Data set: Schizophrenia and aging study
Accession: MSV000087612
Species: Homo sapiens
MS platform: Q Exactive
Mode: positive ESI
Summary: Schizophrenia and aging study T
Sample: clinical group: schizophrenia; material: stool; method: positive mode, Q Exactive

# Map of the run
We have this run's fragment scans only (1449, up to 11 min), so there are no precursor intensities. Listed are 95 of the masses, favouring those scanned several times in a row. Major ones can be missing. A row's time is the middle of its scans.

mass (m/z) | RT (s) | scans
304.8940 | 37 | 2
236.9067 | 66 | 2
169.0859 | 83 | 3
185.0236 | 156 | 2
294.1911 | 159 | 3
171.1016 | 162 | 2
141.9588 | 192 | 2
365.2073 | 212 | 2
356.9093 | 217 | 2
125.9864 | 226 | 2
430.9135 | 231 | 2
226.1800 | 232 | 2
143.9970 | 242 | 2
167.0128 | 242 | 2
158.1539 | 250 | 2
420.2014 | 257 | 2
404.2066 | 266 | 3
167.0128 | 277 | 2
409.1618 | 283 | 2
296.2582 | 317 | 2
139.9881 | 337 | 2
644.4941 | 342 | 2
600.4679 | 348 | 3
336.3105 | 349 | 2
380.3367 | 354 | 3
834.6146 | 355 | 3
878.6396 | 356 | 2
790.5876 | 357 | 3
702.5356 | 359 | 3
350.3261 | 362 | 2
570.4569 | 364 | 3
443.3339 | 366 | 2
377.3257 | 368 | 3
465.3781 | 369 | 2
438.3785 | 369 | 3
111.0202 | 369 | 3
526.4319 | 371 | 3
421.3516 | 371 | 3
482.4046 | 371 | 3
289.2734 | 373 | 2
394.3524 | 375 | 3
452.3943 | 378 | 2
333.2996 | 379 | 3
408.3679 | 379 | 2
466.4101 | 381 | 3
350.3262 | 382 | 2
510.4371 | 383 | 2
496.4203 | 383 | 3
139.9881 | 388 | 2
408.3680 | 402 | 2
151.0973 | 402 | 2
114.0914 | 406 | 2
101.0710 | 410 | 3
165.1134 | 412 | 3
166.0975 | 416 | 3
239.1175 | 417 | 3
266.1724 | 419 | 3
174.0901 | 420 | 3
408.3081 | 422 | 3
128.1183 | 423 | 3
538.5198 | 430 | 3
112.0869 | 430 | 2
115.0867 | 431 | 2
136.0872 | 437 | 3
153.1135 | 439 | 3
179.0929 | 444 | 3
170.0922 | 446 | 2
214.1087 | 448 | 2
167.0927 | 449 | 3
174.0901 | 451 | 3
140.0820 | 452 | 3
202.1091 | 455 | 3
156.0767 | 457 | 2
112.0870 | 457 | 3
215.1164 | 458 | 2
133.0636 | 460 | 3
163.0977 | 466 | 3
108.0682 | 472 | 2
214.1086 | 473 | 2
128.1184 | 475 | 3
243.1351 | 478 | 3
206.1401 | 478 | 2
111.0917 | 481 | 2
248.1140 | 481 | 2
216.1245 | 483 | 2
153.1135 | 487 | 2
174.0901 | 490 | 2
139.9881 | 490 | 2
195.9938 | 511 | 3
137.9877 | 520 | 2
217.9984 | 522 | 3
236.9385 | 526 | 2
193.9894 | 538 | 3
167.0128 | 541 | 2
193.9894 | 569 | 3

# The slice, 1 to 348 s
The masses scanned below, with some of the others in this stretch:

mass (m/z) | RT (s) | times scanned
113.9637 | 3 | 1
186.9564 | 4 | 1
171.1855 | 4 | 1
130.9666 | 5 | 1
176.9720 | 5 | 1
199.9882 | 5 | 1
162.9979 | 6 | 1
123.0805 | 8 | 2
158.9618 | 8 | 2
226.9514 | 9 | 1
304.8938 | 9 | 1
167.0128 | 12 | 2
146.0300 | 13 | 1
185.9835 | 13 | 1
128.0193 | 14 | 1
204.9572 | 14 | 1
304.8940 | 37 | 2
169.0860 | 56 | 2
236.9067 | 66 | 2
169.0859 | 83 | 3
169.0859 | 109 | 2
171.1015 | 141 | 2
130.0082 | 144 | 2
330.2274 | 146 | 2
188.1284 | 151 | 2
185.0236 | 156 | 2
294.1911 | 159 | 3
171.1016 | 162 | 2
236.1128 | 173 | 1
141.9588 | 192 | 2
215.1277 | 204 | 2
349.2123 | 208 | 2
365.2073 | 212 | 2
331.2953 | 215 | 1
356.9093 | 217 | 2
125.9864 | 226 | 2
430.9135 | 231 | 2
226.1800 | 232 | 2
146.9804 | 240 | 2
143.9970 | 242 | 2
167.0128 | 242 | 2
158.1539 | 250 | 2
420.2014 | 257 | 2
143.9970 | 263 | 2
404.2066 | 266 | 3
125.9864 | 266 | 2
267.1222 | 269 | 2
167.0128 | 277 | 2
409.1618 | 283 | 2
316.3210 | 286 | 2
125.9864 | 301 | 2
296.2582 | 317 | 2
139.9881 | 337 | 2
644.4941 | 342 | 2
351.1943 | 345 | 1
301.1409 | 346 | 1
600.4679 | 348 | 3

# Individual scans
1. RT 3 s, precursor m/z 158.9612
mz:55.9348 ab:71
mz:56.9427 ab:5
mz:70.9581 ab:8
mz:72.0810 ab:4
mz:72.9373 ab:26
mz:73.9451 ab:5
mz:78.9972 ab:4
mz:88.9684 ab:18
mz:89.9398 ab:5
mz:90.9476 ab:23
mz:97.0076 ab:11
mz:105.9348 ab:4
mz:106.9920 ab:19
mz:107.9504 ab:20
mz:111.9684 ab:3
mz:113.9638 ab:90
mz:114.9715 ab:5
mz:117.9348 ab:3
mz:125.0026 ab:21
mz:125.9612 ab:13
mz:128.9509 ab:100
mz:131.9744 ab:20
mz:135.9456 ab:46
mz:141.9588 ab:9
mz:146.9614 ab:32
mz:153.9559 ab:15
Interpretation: Reads as inorganic or metal-containing ion. Estimated probability 0.80.

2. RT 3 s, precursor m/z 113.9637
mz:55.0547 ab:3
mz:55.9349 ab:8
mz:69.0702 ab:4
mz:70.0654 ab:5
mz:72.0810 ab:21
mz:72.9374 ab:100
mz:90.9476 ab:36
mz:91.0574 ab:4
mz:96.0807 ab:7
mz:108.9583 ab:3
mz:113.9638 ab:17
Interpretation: Reads as iron adduct ion (FeC2H4NO+). Estimated probability 0.97.

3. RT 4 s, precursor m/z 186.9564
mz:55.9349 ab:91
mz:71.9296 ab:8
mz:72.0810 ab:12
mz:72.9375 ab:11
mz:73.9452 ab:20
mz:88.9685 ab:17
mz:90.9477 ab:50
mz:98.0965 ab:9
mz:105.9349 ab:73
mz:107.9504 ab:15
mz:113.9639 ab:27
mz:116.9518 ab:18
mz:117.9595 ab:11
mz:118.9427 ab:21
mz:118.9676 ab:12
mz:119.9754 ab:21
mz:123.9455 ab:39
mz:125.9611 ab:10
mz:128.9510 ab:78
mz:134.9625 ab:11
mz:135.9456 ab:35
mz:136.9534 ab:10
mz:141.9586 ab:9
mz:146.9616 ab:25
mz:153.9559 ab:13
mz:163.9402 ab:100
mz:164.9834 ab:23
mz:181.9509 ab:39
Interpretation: Reads as inorganic or metal-containing ion. Estimated probability 0.80.

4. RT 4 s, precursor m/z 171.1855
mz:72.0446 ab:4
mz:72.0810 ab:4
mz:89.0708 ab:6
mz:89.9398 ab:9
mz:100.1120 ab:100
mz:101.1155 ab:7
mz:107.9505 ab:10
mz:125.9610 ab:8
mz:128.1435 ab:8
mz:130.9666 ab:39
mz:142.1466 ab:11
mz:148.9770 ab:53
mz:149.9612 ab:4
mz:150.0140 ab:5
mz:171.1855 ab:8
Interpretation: C10H23N2+; most likely C10H22N2 as [M+H]+. No structure assigned. This scan alone may not settle the call. Estimated probability 0.83.
Ranked candidates for C10H22N2 [M+H]+: N,N,N',N'-tetraethylethene-1,2-diamine, CCN(C=CN(CC)CC)CC, p=0.16 | none of these, p=0.84
Peaks: 72.0810 C4H10N+ (C6H13N lost) | 100.1120 C6H14N+ (C4H9N lost) | 128.1435 C8H18N+ (C2H5N lost) | 171.1855 C10H23N2+ precursor

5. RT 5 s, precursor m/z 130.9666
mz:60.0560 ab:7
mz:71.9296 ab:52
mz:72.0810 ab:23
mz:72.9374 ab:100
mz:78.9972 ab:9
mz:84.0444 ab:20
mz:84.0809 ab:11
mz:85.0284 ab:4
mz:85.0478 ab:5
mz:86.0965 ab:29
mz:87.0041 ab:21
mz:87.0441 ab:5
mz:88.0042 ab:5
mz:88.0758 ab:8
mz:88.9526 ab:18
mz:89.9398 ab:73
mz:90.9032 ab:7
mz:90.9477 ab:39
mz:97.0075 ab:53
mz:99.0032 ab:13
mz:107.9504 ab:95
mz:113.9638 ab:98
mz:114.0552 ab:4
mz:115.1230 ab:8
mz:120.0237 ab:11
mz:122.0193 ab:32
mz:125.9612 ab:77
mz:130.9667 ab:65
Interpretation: Reads as iron adduct ion (FeC2H5NO2+). Estimated probability 0.97.

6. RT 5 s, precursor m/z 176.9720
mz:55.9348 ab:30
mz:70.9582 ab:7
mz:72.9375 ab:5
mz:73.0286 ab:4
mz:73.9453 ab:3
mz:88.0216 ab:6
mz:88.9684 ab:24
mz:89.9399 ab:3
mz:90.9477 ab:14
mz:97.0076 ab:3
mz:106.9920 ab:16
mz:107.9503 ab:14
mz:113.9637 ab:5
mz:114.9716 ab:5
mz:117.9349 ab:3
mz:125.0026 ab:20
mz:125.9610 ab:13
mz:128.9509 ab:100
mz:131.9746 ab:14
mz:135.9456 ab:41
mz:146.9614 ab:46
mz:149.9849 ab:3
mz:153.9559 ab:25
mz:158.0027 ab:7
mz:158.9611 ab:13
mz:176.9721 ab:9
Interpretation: Reads as inorganic or metal-containing ion. Estimated probability 0.80.

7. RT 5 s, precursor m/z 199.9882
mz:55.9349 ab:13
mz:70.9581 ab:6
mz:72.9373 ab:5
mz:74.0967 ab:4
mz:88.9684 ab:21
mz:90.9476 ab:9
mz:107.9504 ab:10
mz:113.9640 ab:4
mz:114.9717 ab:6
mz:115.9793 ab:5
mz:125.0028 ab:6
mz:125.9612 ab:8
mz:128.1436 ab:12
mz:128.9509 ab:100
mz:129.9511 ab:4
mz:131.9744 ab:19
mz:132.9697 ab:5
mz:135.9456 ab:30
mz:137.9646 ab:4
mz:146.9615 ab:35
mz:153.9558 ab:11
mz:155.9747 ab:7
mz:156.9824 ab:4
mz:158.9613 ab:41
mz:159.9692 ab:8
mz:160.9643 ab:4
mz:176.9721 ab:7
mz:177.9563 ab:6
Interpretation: Reads as inorganic or metal-containing ion. Estimated probability 0.80.

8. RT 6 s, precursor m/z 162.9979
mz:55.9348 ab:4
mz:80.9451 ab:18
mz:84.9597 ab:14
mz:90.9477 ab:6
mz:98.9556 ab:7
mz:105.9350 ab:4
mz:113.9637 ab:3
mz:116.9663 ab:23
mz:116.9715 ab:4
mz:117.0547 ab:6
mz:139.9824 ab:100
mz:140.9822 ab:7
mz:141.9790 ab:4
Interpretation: Reads as inorganic or metal-containing ion. Estimated probability 0.80.

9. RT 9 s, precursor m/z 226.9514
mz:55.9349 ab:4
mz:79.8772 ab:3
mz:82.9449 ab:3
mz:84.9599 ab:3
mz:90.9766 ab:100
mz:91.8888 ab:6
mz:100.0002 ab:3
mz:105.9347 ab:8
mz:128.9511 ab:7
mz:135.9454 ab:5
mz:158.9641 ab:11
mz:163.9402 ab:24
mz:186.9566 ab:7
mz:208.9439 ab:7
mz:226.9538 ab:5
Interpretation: Reads as salt cluster ion. Estimated probability 0.80.

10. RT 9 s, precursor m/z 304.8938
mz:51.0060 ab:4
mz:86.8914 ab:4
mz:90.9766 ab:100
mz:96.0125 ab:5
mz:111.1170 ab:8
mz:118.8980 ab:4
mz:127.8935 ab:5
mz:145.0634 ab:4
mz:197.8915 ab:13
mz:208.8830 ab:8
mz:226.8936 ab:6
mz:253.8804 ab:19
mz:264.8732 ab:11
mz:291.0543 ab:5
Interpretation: Reads as inorganic or metal-containing ion. Estimated probability 0.80.

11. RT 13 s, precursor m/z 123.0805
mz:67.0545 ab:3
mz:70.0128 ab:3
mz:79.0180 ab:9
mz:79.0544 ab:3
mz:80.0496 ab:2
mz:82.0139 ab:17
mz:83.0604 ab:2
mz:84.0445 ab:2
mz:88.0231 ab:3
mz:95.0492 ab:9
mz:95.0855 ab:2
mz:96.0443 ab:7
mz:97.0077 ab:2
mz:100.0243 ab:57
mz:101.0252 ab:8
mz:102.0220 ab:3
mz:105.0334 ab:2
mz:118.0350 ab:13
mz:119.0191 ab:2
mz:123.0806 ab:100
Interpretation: Ion formula C8H11O+; adduct and structure open. This scan alone may not settle the call.

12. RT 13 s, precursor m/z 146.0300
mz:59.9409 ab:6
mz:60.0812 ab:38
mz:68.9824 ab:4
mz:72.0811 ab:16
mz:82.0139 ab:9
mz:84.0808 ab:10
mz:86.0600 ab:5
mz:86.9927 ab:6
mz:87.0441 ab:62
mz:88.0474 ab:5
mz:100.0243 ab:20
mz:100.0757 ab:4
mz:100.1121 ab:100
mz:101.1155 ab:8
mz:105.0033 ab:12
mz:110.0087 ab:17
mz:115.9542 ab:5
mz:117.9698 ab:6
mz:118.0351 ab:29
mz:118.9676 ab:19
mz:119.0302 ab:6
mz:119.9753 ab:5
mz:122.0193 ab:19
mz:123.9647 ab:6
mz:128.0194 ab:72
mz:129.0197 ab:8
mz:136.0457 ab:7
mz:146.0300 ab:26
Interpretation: Neutral losses: H2O to 128.0194, CO to 118.0351, 2 H2O to 110.0087, CH2O2 to 100.0243. No formula scored well. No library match.

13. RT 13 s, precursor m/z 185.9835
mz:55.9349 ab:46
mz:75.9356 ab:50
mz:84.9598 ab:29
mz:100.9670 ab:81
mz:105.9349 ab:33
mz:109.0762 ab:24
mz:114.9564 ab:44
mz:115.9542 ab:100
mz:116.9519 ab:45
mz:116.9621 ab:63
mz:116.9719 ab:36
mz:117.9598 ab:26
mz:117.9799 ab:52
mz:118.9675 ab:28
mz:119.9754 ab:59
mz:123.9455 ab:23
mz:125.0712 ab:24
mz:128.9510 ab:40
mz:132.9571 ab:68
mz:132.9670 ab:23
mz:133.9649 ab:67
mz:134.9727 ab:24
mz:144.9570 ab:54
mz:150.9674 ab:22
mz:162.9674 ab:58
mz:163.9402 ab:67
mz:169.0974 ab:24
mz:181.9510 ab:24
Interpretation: Reads as inorganic or metal-containing ion. Estimated probability 0.80.

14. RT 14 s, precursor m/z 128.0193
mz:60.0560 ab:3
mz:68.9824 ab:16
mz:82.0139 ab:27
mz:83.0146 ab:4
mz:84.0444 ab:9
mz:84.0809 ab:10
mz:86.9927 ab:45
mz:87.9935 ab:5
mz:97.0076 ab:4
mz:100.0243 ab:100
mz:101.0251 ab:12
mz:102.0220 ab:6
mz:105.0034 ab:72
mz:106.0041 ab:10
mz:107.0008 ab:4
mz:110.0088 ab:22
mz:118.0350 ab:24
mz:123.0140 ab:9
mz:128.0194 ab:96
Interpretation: Reads as magnesium adduct ion (MgC3H6NO3+). Estimated probability 0.73.

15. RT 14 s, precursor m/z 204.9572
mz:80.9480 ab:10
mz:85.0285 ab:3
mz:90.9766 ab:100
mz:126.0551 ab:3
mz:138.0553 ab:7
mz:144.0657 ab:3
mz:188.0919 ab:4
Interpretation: Reads as inorganic or metal-containing ion. Estimated probability 0.80.

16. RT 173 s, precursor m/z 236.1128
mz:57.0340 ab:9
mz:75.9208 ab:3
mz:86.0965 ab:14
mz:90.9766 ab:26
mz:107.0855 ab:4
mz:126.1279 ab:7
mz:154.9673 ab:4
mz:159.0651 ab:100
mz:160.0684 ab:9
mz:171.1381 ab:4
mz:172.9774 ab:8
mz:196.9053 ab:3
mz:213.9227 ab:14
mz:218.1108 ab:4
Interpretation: [M+NH4]+ of C9H14O6, probably triacetin, CC(=O)OCC(COC(C)=O)OC(C)=O. Estimated probability 0.87.
Ranked candidates for C9H14O6 [M+NH4]+: triacetin, CC(=O)OCC(COC(C)=O)OC(C)=O, p=0.87 | none of these, p=0.13
Peaks: 57.0340 C3H5O+ | 159.0651 C7H11O4+ (C2H7NO2 lost)

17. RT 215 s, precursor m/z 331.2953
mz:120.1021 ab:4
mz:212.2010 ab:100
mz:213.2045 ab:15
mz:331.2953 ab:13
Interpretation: [M]+ of C18H39N2O3; best candidate, uncertain: CCCCCCCCCC(=O)NCCC[N+](C)(C)CC(O)CO. Estimated probability 0.51. Class: Fatty Acyls.
Ranked candidates for C18H39N2O3 [M]+: CCCCCCCCCC(=O)NCCC[N+](C)(C)CC(O)CO, p=0.51 | none of these, p=0.49
Peaks: 120.1021 C5H14NO2+ | 212.2010 C13H26NO+ | 331.2953 C18H39N2O3+ precursor

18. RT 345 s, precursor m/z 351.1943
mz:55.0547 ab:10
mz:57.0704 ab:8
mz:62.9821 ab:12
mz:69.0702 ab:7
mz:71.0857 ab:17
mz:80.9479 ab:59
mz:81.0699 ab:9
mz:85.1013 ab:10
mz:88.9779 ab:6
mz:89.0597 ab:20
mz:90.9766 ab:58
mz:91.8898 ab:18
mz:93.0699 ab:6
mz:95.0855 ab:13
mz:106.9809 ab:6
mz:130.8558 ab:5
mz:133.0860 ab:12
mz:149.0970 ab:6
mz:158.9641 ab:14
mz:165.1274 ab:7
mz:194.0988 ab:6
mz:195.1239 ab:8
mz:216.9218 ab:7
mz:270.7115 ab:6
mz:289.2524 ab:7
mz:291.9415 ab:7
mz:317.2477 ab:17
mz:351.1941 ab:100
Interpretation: Fragments with one fitting formula: 165.1274 C11H17O+, 133.0860 C6H13O3+, 95.0855 C7H11+, 93.0699 C7H9+, 89.0597 C4H9O2+, 85.1013 C6H13+, 81.0699 C6H9+, 71.0857 C5H11+, 69.0702 C5H9+, 57.0704 C4H9+, 55.0547 C4H7+. Commonly read as 133.0860 (polyethylene glycol unit), 89.0597 (polyethylene glycol unit), though other structures fit. No formula scored well. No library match.

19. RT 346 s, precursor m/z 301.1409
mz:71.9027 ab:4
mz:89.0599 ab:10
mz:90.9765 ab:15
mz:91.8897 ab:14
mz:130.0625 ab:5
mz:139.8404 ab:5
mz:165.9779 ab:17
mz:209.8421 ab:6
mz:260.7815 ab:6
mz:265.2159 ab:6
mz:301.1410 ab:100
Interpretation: Tentative composition C16H22NaO4+. This scan alone may not settle the call.

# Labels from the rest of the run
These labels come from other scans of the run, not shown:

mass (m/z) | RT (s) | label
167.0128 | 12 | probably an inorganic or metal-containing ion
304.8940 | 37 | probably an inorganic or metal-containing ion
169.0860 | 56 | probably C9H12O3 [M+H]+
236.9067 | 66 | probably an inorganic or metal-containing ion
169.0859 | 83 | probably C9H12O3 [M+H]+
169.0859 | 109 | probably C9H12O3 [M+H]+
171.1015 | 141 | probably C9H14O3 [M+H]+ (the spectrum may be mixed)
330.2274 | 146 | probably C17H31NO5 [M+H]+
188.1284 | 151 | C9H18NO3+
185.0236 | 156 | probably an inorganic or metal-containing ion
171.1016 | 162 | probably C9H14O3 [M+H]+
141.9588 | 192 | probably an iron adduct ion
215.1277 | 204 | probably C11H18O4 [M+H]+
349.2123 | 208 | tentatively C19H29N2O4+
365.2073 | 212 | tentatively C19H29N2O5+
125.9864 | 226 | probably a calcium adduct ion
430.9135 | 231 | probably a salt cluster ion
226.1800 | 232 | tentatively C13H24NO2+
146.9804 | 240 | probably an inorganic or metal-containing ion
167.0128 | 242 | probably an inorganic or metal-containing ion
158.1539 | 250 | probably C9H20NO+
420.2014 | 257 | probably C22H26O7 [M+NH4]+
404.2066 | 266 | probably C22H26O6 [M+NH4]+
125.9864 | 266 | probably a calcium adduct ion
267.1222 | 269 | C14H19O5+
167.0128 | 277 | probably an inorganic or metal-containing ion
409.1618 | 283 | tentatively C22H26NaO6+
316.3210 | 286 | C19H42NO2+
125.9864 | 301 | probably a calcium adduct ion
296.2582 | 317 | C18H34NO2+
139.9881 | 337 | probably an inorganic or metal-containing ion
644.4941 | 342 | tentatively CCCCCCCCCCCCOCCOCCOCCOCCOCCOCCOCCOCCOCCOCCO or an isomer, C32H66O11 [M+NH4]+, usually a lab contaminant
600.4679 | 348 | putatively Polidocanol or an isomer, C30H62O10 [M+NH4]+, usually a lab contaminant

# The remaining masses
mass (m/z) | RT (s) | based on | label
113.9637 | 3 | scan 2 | probably an iron adduct ion
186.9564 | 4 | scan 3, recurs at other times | probably an inorganic or metal-containing ion (perhaps background, or a peak's tail)
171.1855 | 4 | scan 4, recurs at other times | probably C10H22N2 [M+H]+ (perhaps background, or a peak's tail)
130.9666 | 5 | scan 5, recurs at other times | probably an iron adduct ion (perhaps background, or a peak's tail)
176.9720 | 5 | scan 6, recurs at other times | probably an inorganic or metal-containing ion (perhaps background, or a peak's tail)
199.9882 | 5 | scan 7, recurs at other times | probably an inorganic or metal-containing ion (perhaps background, or a peak's tail)
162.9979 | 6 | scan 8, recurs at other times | probably an inorganic or metal-containing ion (perhaps background, or a peak's tail)
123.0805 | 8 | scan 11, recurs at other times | probably C8H11O+ (perhaps background, or a peak's tail)
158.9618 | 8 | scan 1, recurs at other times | probably an inorganic or metal-containing ion (perhaps background, or a peak's tail)
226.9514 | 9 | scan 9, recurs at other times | probably a salt cluster ion (perhaps background, or a peak's tail)
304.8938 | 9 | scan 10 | probably an inorganic or metal-containing ion
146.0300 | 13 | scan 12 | unlabelled
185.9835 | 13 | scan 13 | probably an inorganic or metal-containing ion
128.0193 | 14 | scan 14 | probably a magnesium adduct ion
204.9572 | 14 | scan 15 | probably an inorganic or metal-containing ion
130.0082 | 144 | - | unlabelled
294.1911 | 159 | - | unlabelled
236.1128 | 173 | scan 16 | likely triacetin, C9H14O6 [M+NH4]+
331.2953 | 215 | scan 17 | tentatively CCCCCCCCCC(=O)NCCC[N+](C)(C)CC(O)CO, C18H39N2O3 [M]+, usually a lab contaminant
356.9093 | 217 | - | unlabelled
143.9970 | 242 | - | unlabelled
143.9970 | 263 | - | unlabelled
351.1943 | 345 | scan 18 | unlabelled
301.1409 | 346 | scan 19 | tentatively C16H22NaO4+